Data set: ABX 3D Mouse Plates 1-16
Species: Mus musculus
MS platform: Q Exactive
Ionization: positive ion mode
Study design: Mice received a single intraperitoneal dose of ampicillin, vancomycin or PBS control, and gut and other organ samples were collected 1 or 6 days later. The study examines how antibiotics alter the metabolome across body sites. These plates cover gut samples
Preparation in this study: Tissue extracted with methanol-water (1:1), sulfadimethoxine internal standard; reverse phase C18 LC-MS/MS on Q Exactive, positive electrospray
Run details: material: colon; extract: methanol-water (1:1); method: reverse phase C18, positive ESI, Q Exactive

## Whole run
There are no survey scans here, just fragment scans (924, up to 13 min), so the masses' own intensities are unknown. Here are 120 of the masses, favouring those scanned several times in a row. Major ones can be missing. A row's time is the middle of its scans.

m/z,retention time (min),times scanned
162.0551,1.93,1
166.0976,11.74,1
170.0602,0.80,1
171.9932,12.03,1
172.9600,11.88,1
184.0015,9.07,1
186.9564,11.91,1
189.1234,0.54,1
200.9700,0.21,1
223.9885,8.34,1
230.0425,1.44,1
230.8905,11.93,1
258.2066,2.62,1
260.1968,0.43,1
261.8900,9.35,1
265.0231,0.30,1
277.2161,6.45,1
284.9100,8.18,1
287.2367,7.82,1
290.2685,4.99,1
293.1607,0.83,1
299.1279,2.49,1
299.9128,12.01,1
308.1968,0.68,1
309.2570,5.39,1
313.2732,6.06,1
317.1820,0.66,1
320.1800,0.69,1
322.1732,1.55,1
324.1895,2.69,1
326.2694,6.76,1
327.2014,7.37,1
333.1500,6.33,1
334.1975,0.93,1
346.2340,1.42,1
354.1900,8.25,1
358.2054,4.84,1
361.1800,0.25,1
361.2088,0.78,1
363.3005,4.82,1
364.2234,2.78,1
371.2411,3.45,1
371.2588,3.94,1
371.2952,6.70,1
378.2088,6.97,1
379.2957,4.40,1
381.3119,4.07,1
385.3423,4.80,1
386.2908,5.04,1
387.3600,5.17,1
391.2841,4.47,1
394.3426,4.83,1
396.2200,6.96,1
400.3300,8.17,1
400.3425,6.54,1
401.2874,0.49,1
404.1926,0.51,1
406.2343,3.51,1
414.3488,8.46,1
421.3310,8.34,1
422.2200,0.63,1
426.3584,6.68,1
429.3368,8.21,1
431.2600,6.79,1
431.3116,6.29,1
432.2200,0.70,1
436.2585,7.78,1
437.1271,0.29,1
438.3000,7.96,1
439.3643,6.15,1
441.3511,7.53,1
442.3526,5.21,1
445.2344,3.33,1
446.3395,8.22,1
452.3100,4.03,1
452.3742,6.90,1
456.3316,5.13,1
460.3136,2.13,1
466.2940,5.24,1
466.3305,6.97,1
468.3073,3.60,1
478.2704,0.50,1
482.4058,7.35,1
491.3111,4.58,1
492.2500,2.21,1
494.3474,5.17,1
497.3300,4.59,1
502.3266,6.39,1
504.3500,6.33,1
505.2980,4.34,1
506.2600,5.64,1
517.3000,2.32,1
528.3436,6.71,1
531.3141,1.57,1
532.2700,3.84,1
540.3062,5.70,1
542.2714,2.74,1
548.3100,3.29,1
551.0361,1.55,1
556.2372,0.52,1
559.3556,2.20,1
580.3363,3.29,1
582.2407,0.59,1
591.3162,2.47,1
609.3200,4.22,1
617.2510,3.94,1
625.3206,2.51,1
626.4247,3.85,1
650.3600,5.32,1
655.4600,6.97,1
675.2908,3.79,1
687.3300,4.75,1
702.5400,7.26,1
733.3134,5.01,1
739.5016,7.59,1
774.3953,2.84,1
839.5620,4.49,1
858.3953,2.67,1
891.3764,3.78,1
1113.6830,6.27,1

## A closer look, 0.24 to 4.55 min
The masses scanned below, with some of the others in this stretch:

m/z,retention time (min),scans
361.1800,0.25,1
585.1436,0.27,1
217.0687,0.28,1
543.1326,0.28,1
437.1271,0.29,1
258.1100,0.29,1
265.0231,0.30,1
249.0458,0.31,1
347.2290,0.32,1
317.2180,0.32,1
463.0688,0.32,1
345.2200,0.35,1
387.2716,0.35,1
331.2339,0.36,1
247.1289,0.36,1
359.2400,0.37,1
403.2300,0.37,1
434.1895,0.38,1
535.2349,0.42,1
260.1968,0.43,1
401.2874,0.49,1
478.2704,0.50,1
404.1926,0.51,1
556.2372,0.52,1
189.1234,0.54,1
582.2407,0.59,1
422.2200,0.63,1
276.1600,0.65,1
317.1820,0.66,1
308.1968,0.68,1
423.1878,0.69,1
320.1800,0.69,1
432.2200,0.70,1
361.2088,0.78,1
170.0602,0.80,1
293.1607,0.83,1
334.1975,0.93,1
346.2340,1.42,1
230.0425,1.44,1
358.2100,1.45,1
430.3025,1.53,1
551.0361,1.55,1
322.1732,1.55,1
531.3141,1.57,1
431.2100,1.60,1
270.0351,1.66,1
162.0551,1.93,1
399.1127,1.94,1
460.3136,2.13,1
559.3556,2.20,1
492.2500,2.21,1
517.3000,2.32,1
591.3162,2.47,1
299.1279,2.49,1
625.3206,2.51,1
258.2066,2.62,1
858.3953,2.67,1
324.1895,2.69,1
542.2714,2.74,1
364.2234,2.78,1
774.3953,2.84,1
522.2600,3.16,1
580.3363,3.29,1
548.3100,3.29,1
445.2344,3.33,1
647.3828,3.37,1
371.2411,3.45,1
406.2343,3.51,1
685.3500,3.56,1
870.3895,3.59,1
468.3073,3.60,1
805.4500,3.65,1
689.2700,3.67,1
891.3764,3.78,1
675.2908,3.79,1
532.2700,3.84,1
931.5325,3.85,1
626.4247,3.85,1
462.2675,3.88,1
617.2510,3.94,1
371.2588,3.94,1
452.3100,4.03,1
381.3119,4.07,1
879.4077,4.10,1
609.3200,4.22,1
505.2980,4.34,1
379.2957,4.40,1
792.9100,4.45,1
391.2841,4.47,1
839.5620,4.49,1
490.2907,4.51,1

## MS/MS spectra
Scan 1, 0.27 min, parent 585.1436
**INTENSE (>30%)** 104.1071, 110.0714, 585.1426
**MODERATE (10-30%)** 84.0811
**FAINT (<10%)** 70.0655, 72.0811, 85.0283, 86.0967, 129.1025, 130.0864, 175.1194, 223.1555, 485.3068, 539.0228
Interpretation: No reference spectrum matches. Formula: undetermined. Low-mass fragments fit 130.0864 C6H12NO2+, 129.1025 C6H13N2O+, 110.0714 C5H8N3+, 104.1071 C5H14NO+, 86.0967 C5H12N+, 85.0283 C4H5O2+, 84.0811 C5H10N+, 72.0811 C4H10N+, 70.0655 C4H8N+. Commonly read as 110.0714 (histidine immonium), 104.1071 (choline), though other structures fit.

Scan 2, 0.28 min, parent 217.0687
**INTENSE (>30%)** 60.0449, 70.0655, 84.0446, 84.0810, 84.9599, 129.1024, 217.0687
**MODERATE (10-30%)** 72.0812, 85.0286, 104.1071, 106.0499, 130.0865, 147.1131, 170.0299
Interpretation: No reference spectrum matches. Formula: undetermined. Low-mass fragments fit 106.0499 C3H8NO3+, 84.0446 C4H6NO+, 70.0655 C4H8N+, 60.0449 C2H6NO+. Commonly read as 84.0446 (glutamate or glutamine fragment), 70.0655 (proline immonium), though other structures fit.

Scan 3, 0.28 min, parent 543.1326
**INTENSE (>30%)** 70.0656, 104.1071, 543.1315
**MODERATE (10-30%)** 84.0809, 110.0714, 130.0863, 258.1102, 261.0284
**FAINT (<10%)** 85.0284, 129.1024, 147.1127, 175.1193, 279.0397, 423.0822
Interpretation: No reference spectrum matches. Ranked ion formulas (unconfirmed): C17H28N4O14P+, score 0.13. Low-mass fragments fit 147.1127 C6H15N2O2+, 130.0863 C6H12NO2+, 129.1024 C6H13N2O+, 110.0714 C5H8N3+, 104.1071 C5H14NO+, 85.0284 C4H5O2+, 84.0809 C5H10N+, 70.0656 C4H8N+. Commonly read as 104.1071 (choline), 84.0809 (lysine or pipecolate immonium), 70.0656 (proline immonium), though other structures fit.

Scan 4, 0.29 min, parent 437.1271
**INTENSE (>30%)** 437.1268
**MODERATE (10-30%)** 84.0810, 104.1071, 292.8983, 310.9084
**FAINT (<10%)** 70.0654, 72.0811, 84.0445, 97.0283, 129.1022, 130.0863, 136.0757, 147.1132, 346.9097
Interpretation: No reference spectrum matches. Formula: undetermined. Low-mass fragments fit 147.1132 C6H15N2O2+, 130.0863 C6H12NO2+, 104.1071 C5H14NO+, 97.0283 C5H5O2+, 84.0810 C5H10N+, 84.0445 C4H6NO+, 72.0811 C4H10N+, 70.0654 C4H8N+. Commonly read as 104.1071 (choline), 84.0810 (lysine or pipecolate immonium), 70.0654 (proline immonium), though other structures fit.

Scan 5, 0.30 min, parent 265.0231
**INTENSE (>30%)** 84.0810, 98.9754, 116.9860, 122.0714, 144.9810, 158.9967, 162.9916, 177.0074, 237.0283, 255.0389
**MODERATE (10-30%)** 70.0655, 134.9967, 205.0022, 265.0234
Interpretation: Reads as calcium adduct ion (CaC7H13O8+). Estimated probability 0.63.

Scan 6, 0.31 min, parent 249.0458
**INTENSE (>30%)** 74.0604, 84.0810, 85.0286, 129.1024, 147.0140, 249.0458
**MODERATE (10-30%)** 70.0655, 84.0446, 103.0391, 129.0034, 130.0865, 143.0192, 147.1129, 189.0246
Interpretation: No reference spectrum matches. Ranked ion formulas (unconfirmed): C9H14ClN2O2S+, score 0.12. Mass differences fit C2H4O2 to 189.0246.

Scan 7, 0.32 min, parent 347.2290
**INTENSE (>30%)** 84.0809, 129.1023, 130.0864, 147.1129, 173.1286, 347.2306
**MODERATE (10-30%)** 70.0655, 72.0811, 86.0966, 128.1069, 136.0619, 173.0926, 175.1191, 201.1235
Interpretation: Likely formula C15H30N4O5 ([M+H]+, ion C15H31N4O5+). Estimated probability 0.99.
Annotated peaks: 70.0655 C4H8N+ | 72.0811 C4H10N+ | 84.0809 C5H10N+ | 86.0966 C5H12N+ | 128.1069 C7H14NO+ | 129.1023 C6H13N2O+ | 130.0864 C6H12NO2+ | 147.1129 C6H15N2O2+ | 173.0926 C7H13N2O3+ | 173.1286 C8H17N2O2+ | 175.1191 C6H15N4O2+ | 201.1235 C9H17N2O3+ | 347.2306 C15H31N4O5+ (precursor)
Candidates for C15H30N4O5 [M+H]+, with the chance of each: isoleucylseryllysine, CCC(C)C(N)C(=O)NC(CO)C(=O)NC(CCCCN)C(=O)O 0.13 | Leu-Ser-Lys, CC(C)CC(N)C(=O)NC(CO)C(=O)NC(CCCCN)C(=O)O 0.09 | serylisoleucyllysine, CCC(C)C(NC(=O)C(N)CO)C(=O)NC(CCCCN)C(=O)O 0.06 | serylleucyllysine, CC(C)CC(NC(=O)C(N)CO)C(=O)NC(CCCCN)C(=O)O 0.05 | other 0.67

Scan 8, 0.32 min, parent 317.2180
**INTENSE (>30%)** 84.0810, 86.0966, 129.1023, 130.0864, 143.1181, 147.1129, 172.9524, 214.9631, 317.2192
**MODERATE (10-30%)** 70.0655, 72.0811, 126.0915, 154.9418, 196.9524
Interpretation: Likely formula C14H28N4O4 ([M+H]+, ion C14H29N4O4+). Estimated probability 0.99. Class: Polypeptides.
Annotated peaks: 70.0655 C4H8N+ | 72.0811 C4H10N+ | 84.0810 C5H10N+ | 86.0966 C5H12N+ | 126.0915 C7H12NO+ | 129.1023 C6H13N2O+ | 130.0864 C6H12NO2+ | 143.1181 C7H15N2O+ | 147.1129 C6H15N2O2+ | 317.2192 C14H29N4O4+ (precursor)
Candidates for C14H28N4O4 [M+H]+, with the chance of each: leucylglycyllysine, CC(C)CC(N)C(=O)NCC(=O)NC(CCCCN)C(=O)O 0.09 | isoleucylglycyllysine, CCC(C)C(N)C(=O)NCC(=O)NC(CCCCN)C(=O)O 0.07 | glycylisoleucyllysine, CCC(C)C(NC(=O)CN)C(=O)NC(CCCCN)C(=O)O 0.04 | other 0.80

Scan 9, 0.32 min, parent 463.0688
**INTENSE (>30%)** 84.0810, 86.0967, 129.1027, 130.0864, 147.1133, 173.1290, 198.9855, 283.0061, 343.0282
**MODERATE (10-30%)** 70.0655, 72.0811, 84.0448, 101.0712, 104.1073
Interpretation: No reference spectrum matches. Ranked ion formulas (unconfirmed): C13H23N2O12S2+, score 0.10. Mass differences fit C6H12O6 to 283.0061. Low-mass fragments fit 173.1290 C8H17N2O2+, 147.1133 C6H15N2O2+, 130.0864 C6H12NO2+, 129.1027 C6H13N2O+, 104.1073 C5H14NO+, 101.0712 C4H9N2O+, 86.0967 C5H12N+, 84.0810 C5H10N+, 84.0448 C4H6NO+, 72.0811 C4H10N+, 70.0655 C4H8N+. Commonly read as 104.1073 (choline), 86.0967 (leucine or isoleucine immonium), 84.0810 (lysine or pipecolate immonium), though other structures fit.

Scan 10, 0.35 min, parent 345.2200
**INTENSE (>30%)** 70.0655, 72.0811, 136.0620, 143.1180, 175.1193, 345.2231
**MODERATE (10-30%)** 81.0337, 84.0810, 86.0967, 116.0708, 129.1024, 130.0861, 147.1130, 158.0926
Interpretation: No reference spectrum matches. Formula: undetermined. Low-mass fragments fit 147.1130 C6H15N2O2+, 143.1180 C7H15N2O+, 136.0620 C5H6N5+, 129.1024 C6H13N2O+, 116.0708 C5H10NO2+, 86.0967 C5H12N+, 84.0810 C5H10N+, 81.0337 C5H5O+, 72.0811 C4H10N+, 70.0655 C4H8N+. Commonly read as 136.0620 (protonated adenine), 86.0967 (leucine or isoleucine immonium), 84.0810 (lysine or pipecolate immonium), though other structures fit.

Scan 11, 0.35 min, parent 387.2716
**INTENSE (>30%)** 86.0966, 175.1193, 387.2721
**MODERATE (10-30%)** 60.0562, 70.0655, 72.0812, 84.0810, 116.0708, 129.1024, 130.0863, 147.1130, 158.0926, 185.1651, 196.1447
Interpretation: Tentatively isoleucylvalylarginine, CCC(C)C(N)C(=O)NC(C(=O)NC(CCCN=C(N)N)C(=O)O)C(C)C or a related isomer (C17H34N6O4, [M+H]+). Estimated probability 0.52. Class: Polypeptides.
Annotated peaks: 70.0655 C4H8N+ | 72.0812 C4H10N+ | 84.0810 C5H10N+ | 86.0966 C5H12N+ | 116.0708 C5H10NO2+ | 129.1024 C6H13N2O+ | 130.0863 C6H12NO2+ | 147.1130 C6H15N2O2+ | 158.0926 C6H12N3O2+ | 175.1193 C6H15N4O2+ | 185.1651 C10H21N2O+ | 196.1447 C10H18N3O+ | 387.2721 C17H35N6O4+ (precursor)
Candidates for C17H34N6O4 [M+H]+, with the chance of each: isoleucylvalylarginine, CCC(C)C(N)C(=O)NC(C(=O)NC(CCCN=C(N)N)C(=O)O)C(C)C 0.19 | leucylvalylarginine, CC(C)CC(N)C(=O)NC(C(=O)NC(CCCNC(=N)N)C(=O)O)C(C)C 0.08 | valylleucylarginine, CC(C)CC(NC(=O)C(N)C(C)C)C(=O)NC(CCCN=C(N)N)C(=O)O 0.05 | VIR, CCC(C)C(NC(=O)C(N)C(C)C)C(=O)NC(CCCN=C(N)N)C(=O)O 0.05 | other 0.63

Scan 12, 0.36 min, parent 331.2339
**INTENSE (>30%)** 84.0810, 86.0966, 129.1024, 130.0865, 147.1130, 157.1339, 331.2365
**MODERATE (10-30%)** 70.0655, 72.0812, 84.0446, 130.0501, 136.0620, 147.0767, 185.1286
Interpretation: Tentatively alanylisoleucyllysine, CCC(C)C(NC(=O)C(C)N)C(=O)NC(CCCCN)C(=O)O or a related isomer (C15H30N4O4, [M+H]+). Estimated probability 0.52.
Annotated peaks: 70.0655 C4H8N+ | 72.0812 C4H10N+ | 84.0446 C4H6NO+ | 84.0810 C5H10N+ | 86.0966 C5H12N+ | 129.1024 C6H13N2O+ | 130.0501 C5H8NO3+ | 130.0865 C6H12NO2+ | 147.0767 C5H11N2O3+ | 147.1130 C6H15N2O2+ | 157.1339 C8H17N2O+ | 185.1286 C9H17N2O2+ | 331.2365 C15H31N4O4+ (precursor)
Candidates for C15H30N4O4 [M+H]+, with the chance of each: alanylisoleucyllysine, CCC(C)C(NC(=O)C(C)N)C(=O)NC(CCCCN)C(=O)O 0.08 | alanylleucyllysine, CC(C)CC(NC(=O)C(C)N)C(=O)NC(CCCCN)C(=O)O 0.06 | other 0.86

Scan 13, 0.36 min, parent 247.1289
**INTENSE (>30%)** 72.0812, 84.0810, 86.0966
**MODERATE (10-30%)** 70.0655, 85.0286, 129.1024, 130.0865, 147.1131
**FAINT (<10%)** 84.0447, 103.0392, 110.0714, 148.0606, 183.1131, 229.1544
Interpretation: Likely formula C10H18N2O5 ([M+H]+, ion C10H19N2O5+). Estimated probability 0.94.
Annotated peaks: 70.0655 C4H8N+ | 72.0812 C4H10N+ | 84.0447 C4H6NO+ | 84.0810 C5H10N+ | 85.0286 C4H5O2+ | 86.0966 C5H12N+ | 129.1024 C6H13N2O+ | 130.0865 C6H12NO2+ | 147.1131 C6H15N2O2+ | 148.0606 C5H10NO4+ (loss of C5H9NO) | 183.1131 C9H15N2O2+ (loss of CH2O2 + H2O)
Candidates for C10H18N2O5 [M+H]+, with the chance of each: Ile-Asp, CCC(C)C(N)C(=O)NC(CC(=O)O)C(=O)O 0.13 | Leu-Asp, CC(C)CC(N)C(=O)NC(CC(=O)O)C(=O)O 0.11 | Asp-Ile, CCC(C)C(NC(=O)C(N)CC(=O)O)C(=O)O 0.07 | other 0.69

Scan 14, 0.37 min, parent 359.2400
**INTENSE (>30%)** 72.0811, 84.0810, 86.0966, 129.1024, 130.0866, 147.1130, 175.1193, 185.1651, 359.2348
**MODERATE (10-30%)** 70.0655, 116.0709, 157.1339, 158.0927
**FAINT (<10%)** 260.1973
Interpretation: Likely formula C15H30N6O4 ([M+H]+, ion C15H31N6O4+). Estimated probability 0.99.
Annotated peaks: 70.0655 C4H8N+ | 72.0811 C4H10N+ | 84.0810 C5H10N+ | 86.0966 C5H12N+ | 116.0709 C5H10NO2+ | 129.1024 C6H13N2O+ | 130.0866 C6H12NO2+ | 147.1130 C6H15N2O2+ | 157.1339 C8H17N2O+ | 158.0927 C6H12N3O2+ | 175.1193 C6H15N4O2+ | 185.1651 C10H21N2O+ | 260.1973 C12H26N3O3+ (loss of C3H5N3O)
Candidates for C15H30N6O4 [M+H]+, with the chance of each: leucylalanylarginine, CC(C)CC(N)C(=O)NC(C)C(=O)NC(CCCN=C(N)N)C(=O)O 0.06 | alanylleucylarginine, CC(C)CC(NC(=O)C(C)N)C(=O)NC(CCCN=C(N)N)C(=O)O 0.05 | other 0.89

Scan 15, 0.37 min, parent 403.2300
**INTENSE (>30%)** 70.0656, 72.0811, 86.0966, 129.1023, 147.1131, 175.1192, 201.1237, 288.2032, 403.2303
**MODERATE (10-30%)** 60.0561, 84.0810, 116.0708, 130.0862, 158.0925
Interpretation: Likely formula C16H30N6O6 ([M+H]+, ion C16H31N6O6+). Estimated probability 1.00. Class: Polypeptides.
Annotated peaks: 70.0656 C4H8N+ | 72.0811 C4H10N+ | 84.0810 C5H10N+ | 86.0966 C5H12N+ | 116.0708 C5H10NO2+ | 129.1023 C6H13N2O+ | 130.0862 C6H12NO2+ | 147.1131 C6H15N2O2+ | 158.0925 C6H12N3O2+ | 175.1192 C6H15N4O2+ | 201.1237 C9H17N2O3+ | 288.2032 C12H26N5O3+ | 403.2303 C16H31N6O6+ (precursor)

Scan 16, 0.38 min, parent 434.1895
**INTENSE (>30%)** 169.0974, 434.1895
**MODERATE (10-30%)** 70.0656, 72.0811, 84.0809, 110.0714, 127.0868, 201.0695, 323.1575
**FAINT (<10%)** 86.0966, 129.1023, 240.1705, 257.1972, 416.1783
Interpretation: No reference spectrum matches. Ranked ion formulas (unconfirmed): C25H28N3O2S+, score 0.56; C19H29N3NaO7+, score 0.19. If right, neutral C25H27N3O2S, [M+H]+. If C25H28N3O2S+: fragments: 416.1783 C25H26N3OS+, 323.1575 C20H23N2S+, 169.0974 C8H13N2O2+, 129.1023 C6H13N2O+, 127.0868 C6H11N2O+, 110.0714 C5H8N3+, 86.0966 C5H12N+, 84.0809 C5H10N+, 72.0811 C4H10N+, 70.0656 C4H8N+. Mass differences fit H2O to 416.1783.

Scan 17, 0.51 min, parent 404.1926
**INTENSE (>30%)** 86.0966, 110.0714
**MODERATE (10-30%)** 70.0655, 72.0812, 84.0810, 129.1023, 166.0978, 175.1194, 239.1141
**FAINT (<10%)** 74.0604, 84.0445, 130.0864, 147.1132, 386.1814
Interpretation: Tentatively CC(O)C(NC(=O)C(N)Cc1cnc[nH]1)C(=O)NC(Cc1ccccc1)C(=O)O or a related isomer (C19H25N5O5, [M+H]+). This scan alone may not settle the call. Estimated probability 0.70.
Annotated peaks: 70.0655 C4H8N+ | 72.0812 C4H10N+ | 74.0604 C3H8NO+ | 84.0445 C4H6NO+ | 84.0810 C5H10N+ | 86.0966 C5H12N+ | 110.0714 C5H8N3+ | 129.1023 C6H13N2O+ | 130.0864 C6H12NO2+ | 147.1132 C6H15N2O2+ | 166.0978 C8H12N3O+ | 175.1194 C6H15N4O2+ | 239.1141 C10H15N4O3+ | 386.1814 C19H24N5O4+ (loss of H2O)

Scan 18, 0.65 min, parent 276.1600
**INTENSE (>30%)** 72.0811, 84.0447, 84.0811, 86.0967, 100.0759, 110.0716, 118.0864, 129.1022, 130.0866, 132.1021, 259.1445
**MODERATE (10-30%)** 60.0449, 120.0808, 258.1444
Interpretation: Tentative composition C16H22NO3+. Estimated probability 0.54.
Annotated peaks: 60.0449 C2H6NO+ | 72.0811 C4H10N+ | 84.0447 C4H6NO+ | 84.0811 C5H10N+ | 86.0967 C5H12N+ | 100.0759 C5H10NO+ | 118.0864 C5H12NO2+ | 120.0808 C8H10N+ | 130.0866 C6H12NO2+ | 132.1021 C6H14NO2+

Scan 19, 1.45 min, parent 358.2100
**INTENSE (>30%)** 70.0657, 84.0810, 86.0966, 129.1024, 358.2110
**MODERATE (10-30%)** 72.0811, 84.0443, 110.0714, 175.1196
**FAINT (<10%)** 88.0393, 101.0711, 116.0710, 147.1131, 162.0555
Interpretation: Tentative composition C18H29N3NaO3+. Another ion of the same compound would help confirm this. Estimated probability 0.59.
Annotated peaks: 70.0657 C4H8N+ | 72.0811 C4H10N+ | 84.0443 C4H6NO+ | 84.0810 C5H10N+ | 86.0966 C5H12N+ | 88.0393 C3H6NO2+ | 101.0711 C4H9N2O+ | 110.0714 C5H8N3+ | 116.0710 C5H10NO2+ | 129.1024 C6H13N2O+ | 147.1131 C6H15N2O2+ | 162.0555 C9H8NO2+ | 358.2110 C18H29N3NaO3+ (precursor)

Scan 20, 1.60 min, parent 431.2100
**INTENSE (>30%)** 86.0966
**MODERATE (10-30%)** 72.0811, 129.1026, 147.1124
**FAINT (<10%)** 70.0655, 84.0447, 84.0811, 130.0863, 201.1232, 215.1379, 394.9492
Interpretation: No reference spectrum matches. Formula: undetermined. Low-mass fragments fit 147.1124 C6H15N2O2+, 129.1026 C6H13N2O+, 86.0966 C5H12N+, 84.0811 C5H10N+, 72.0811 C4H10N+, 70.0655 C4H8N+. Commonly read as 86.0966 (leucine or isoleucine immonium), though other structures fit.

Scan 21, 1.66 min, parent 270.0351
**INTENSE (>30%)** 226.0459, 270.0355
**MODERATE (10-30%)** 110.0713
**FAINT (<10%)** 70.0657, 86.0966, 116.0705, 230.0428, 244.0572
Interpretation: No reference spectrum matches. Ranked ion formulas (unconfirmed): C5H14NNaO8P+, score 0.56; C12H13ClNO2S+, score 0.37. If right, neutral C5H14NO8P, [M+Na]+. If C5H14NNaO8P+: assigned ions: 230.0428 C5H13NO7P+, 226.0459 C4H14NNaO6P+, 116.0705 C5H10NO2+, 70.0657 C4H8N+. Mass differences fit CO2 to 226.0459.

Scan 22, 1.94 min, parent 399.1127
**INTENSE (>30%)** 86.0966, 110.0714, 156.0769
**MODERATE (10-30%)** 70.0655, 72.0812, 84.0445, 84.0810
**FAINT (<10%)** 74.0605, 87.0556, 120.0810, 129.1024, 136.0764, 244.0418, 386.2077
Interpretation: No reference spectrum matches. Ranked ion formulas (unconfirmed): C19H19N4O4S+, score 0.31. Low-mass fragments fit 156.0769 C6H10N3O2+, 136.0764 C8H10NO+, 129.1024 C6H13N2O+, 120.0810 C8H10N+, 110.0714 C5H8N3+, 87.0556 C3H7N2O+, 86.0966 C5H12N+, 84.0810 C5H10N+, 84.0445 C4H6NO+, 74.0605 C3H8NO+, 72.0812 C4H10N+, 70.0655 C4H8N+. Commonly read as 110.0714 (histidine immonium), 86.0966 (leucine or isoleucine immonium), 84.0810 (lysine or pipecolate immonium), though other structures fit.

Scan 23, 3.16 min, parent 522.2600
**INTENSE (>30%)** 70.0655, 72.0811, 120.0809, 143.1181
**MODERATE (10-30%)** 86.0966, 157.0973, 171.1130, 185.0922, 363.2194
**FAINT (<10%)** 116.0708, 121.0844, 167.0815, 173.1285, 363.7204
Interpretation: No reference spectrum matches. Ranked ion formulas (unconfirmed): C29H36N3O6+, score 0.31. Low-mass fragments fit 171.1130 C8H15N2O2+, 157.0973 C7H13N2O2+, 143.1181 C7H15N2O+, 120.0809 C8H10N+, 116.0708 C5H10NO2+, 86.0966 C5H12N+, 72.0811 C4H10N+, 70.0655 C4H8N+. Commonly read as 120.0809 (phenylalanine immonium), 86.0966 (leucine or isoleucine immonium), 70.0655 (proline immonium), though other structures fit.

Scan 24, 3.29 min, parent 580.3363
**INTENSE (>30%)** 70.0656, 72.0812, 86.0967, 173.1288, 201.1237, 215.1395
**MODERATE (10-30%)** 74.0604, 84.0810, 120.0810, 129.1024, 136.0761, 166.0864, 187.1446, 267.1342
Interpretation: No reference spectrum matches. Formula: undetermined. Low-mass fragments fit 173.1288 C8H17N2O2+, 136.0761 C8H10NO+, 129.1024 C6H13N2O+, 120.0810 C8H10N+, 86.0967 C5H12N+, 84.0810 C5H10N+, 74.0604 C3H8NO+, 72.0812 C4H10N+, 70.0656 C4H8N+. Commonly read as 136.0761 (tyrosine immonium), 120.0810 (phenylalanine immonium), 86.0967 (leucine or isoleucine immonium), though other structures fit.

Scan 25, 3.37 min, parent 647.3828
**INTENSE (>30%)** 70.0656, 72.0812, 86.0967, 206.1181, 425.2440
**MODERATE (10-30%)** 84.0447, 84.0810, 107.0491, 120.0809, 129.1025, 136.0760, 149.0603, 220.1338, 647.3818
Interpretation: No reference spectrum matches. Formula: undetermined. Low-mass fragments fit 136.0760 C8H10NO+, 129.1025 C6H13N2O+, 120.0809 C8H10N+, 107.0491 C7H7O+, 86.0967 C5H12N+, 84.0810 C5H10N+, 84.0447 C4H6NO+, 72.0812 C4H10N+, 70.0656 C4H8N+. Commonly read as 136.0760 (tyrosine immonium), 120.0809 (phenylalanine immonium), 86.0967 (leucine or isoleucine immonium), though other structures fit.

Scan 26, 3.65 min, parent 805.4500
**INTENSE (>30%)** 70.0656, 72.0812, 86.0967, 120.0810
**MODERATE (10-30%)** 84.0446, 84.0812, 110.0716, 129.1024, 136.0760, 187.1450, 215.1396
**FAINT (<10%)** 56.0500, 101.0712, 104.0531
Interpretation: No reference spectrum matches. Formula: undetermined. Low-mass fragments fit 136.0760 C8H10NO+, 129.1024 C6H13N2O+, 120.0810 C8H10N+, 110.0716 C5H8N3+, 101.0712 C4H9N2O+, 86.0967 C5H12N+, 84.0812 C5H10N+, 84.0446 C4H6NO+, 72.0812 C4H10N+, 70.0656 C4H8N+, 56.0500 C3H6N+. Commonly read as 136.0760 (tyrosine immonium), 120.0810 (phenylalanine immonium), 110.0716 (histidine immonium), though other structures fit.

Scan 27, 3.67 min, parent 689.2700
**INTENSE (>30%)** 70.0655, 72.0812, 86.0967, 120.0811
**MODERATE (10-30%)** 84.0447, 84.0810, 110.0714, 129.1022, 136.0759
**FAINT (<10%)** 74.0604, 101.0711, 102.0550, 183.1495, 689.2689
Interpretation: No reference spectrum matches. Formula: undetermined. Low-mass fragments fit 136.0759 C8H10NO+, 129.1022 C6H13N2O+, 120.0811 C8H10N+, 110.0714 C5H8N3+, 102.0550 C4H8NO2+, 101.0711 C4H9N2O+, 86.0967 C5H12N+, 84.0810 C5H10N+, 84.0447 C4H6NO+, 74.0604 C3H8NO+, 72.0812 C4H10N+, 70.0655 C4H8N+. Commonly read as 136.0759 (tyrosine immonium), 120.0811 (phenylalanine immonium), 110.0714 (histidine immonium), though other structures fit.

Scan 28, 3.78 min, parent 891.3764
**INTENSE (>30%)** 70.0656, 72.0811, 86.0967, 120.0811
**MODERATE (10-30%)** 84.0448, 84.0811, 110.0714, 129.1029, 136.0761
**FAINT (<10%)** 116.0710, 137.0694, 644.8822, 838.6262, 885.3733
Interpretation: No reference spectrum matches. Formula: undetermined. Low-mass fragments fit 136.0761 C8H10NO+, 129.1029 C6H13N2O+, 120.0811 C8H10N+, 116.0710 C5H10NO2+, 110.0714 C5H8N3+, 86.0967 C5H12N+, 84.0811 C5H10N+, 84.0448 C4H6NO+, 72.0811 C4H10N+, 70.0656 C4H8N+. Commonly read as 136.0761 (tyrosine immonium), 120.0811 (phenylalanine immonium), 86.0967 (leucine or isoleucine immonium), though other structures fit.

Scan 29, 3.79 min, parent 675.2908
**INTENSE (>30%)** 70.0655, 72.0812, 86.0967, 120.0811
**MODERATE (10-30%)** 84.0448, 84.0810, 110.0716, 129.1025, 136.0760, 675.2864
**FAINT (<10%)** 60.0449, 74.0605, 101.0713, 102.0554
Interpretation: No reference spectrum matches. Ranked ion formulas (unconfirmed): C37H43N2O10+, score 0.10. Low-mass fragments fit 136.0760 C8H10NO+, 129.1025 C6H13N2O+, 120.0811 C8H10N+, 110.0716 C5H8N3+, 102.0554 C4H8NO2+, 86.0967 C5H12N+, 84.0810 C5H10N+, 84.0448 C4H6NO+, 74.0605 C3H8NO+, 72.0812 C4H10N+, 70.0655 C4H8N+. Commonly read as 120.0811 (phenylalanine immonium), 110.0716 (histidine immonium), 86.0967 (leucine or isoleucine immonium), though other structures fit.

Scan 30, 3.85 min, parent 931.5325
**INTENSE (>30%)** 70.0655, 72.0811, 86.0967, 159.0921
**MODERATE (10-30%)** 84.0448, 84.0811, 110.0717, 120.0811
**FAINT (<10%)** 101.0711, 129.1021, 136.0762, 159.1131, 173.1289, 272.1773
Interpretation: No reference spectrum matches. Formula: undetermined. Low-mass fragments fit 173.1289 C8H17N2O2+, 159.1131 C7H15N2O2+, 159.0921 C10H11N2+, 136.0762 C8H10NO+, 120.0811 C8H10N+, 110.0717 C5H8N3+, 101.0711 C4H9N2O+, 86.0967 C5H12N+, 84.0811 C5H10N+, 84.0448 C4H6NO+, 72.0811 C4H10N+, 70.0655 C4H8N+. Commonly read as 159.0921 (tryptophan immonium), 120.0811 (phenylalanine immonium), 110.0717 (histidine immonium), though other structures fit.

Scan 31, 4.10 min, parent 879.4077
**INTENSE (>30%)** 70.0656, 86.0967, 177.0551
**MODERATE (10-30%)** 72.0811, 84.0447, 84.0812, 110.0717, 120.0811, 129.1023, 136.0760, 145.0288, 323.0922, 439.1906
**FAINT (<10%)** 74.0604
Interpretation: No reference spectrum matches. Formula: undetermined. Low-mass fragments fit 136.0760 C8H10NO+, 129.1023 C6H13N2O+, 120.0811 C8H10N+, 110.0717 C5H8N3+, 86.0967 C5H12N+, 84.0812 C5H10N+, 84.0447 C4H6NO+, 72.0811 C4H10N+, 70.0656 C4H8N+. Commonly read as 120.0811 (phenylalanine immonium), 86.0967 (leucine or isoleucine immonium), 70.0656 (proline immonium), though other structures fit.

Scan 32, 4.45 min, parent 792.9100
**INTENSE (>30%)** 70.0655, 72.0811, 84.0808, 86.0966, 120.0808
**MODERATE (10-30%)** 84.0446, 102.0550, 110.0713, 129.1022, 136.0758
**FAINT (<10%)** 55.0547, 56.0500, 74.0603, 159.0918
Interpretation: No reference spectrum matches. Formula: undetermined. Low-mass fragments fit 159.0918 C10H11N2+, 136.0758 C8H10NO+, 129.1022 C6H13N2O+, 120.0808 C8H10N+, 110.0713 C5H8N3+, 102.0550 C4H8NO2+, 86.0966 C5H12N+, 84.0808 C5H10N+, 84.0446 C4H6NO+, 74.0603 C3H8NO+, 72.0811 C4H10N+, 70.0655 C4H8N+, 56.0500 C3H6N+, 55.0547 C4H7+. Commonly read as 136.0758 (tyrosine immonium), 120.0808 (phenylalanine immonium), 110.0713 (histidine immonium), though other structures fit.

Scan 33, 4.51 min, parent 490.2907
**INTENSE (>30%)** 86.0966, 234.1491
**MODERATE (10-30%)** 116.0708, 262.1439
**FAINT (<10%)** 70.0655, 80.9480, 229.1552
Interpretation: Tentative composition C26H40N3O6+. Estimated probability 0.86. Class: Carboxylic acids and derivatives.
Annotated peaks: 70.0655 C4H8N+ | 86.0966 C5H12N+ | 116.0708 C5H10NO2+ | 229.1552 C11H21N2O3+ | 234.1491 C14H20NO2+ | 262.1439 C15H20NO3+

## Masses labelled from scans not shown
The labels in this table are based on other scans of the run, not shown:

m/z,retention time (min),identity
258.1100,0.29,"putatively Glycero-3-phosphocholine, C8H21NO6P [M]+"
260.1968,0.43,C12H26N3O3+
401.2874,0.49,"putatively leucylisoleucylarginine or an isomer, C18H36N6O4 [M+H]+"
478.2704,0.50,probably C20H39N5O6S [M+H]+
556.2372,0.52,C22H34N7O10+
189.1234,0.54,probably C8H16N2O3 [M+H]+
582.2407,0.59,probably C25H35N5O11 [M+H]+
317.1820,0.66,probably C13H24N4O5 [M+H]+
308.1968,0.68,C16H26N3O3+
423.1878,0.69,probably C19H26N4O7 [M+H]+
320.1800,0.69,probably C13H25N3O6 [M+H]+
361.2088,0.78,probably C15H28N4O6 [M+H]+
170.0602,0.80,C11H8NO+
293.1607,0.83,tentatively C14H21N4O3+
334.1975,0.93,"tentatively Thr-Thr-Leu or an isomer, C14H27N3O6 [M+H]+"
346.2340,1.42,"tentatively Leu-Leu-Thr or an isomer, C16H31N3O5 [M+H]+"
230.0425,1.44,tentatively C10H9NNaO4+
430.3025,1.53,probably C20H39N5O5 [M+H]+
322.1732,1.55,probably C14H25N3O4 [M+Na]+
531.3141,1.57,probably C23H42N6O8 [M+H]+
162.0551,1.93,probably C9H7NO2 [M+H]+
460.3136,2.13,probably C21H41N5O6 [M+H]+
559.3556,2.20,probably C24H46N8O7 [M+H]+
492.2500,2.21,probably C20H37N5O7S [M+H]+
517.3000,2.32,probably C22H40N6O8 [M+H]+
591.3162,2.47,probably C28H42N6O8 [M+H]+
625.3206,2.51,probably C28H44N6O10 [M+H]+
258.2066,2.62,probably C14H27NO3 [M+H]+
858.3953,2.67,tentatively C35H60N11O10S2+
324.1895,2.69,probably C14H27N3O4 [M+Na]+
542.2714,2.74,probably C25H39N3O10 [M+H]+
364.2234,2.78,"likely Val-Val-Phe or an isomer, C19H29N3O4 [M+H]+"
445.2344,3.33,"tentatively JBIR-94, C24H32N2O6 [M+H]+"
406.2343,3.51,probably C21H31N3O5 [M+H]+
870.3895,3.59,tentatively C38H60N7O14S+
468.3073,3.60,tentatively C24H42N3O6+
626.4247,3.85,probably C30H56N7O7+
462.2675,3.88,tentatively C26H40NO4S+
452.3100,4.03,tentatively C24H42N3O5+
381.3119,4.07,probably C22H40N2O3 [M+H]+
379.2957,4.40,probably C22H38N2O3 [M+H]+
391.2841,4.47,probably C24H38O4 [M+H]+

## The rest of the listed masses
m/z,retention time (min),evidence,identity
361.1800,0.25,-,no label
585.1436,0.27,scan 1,no label
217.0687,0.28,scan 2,no label
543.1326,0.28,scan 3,no label
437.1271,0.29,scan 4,no label
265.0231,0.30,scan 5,probably a calcium adduct ion
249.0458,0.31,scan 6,no label
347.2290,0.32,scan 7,probably C15H30N4O5 [M+H]+
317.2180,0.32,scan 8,probably C14H28N4O4 [M+H]+
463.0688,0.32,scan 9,no label
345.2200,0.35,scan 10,no label
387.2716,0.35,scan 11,"tentatively isoleucylvalylarginine or an isomer, C17H34N6O4 [M+H]+"
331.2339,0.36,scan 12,"tentatively alanylisoleucyllysine or an isomer, C15H30N4O4 [M+H]+"
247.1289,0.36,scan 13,probably C10H18N2O5 [M+H]+
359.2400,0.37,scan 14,probably C15H30N6O4 [M+H]+
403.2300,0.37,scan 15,probably C16H30N6O6 [M+H]+
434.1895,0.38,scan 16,no label
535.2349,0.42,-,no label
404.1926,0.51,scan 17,"tentatively CC(O)C(NC(=O)C(N)Cc1cnc[nH]1)C(=O)NC(Cc1ccccc1)C(=O)O or an isomer, C19H25N5O5 [M+H]+"
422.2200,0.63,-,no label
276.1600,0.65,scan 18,tentatively C16H22NO3+
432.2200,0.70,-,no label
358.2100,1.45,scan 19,tentatively C18H29N3NaO3+
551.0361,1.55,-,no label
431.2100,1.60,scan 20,no label
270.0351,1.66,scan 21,no label
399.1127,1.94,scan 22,no label
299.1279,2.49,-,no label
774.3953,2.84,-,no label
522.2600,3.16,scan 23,no label
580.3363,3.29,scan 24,no label
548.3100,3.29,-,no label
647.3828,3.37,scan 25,no label
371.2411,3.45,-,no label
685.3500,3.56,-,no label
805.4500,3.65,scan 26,no label
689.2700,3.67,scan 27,no label
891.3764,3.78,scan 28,no label
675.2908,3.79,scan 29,no label
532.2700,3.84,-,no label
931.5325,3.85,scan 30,no label
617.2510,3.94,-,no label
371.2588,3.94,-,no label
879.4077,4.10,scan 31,no label
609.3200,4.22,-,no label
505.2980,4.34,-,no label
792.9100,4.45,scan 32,no label
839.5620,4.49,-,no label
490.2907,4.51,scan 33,tentatively C26H40N3O6+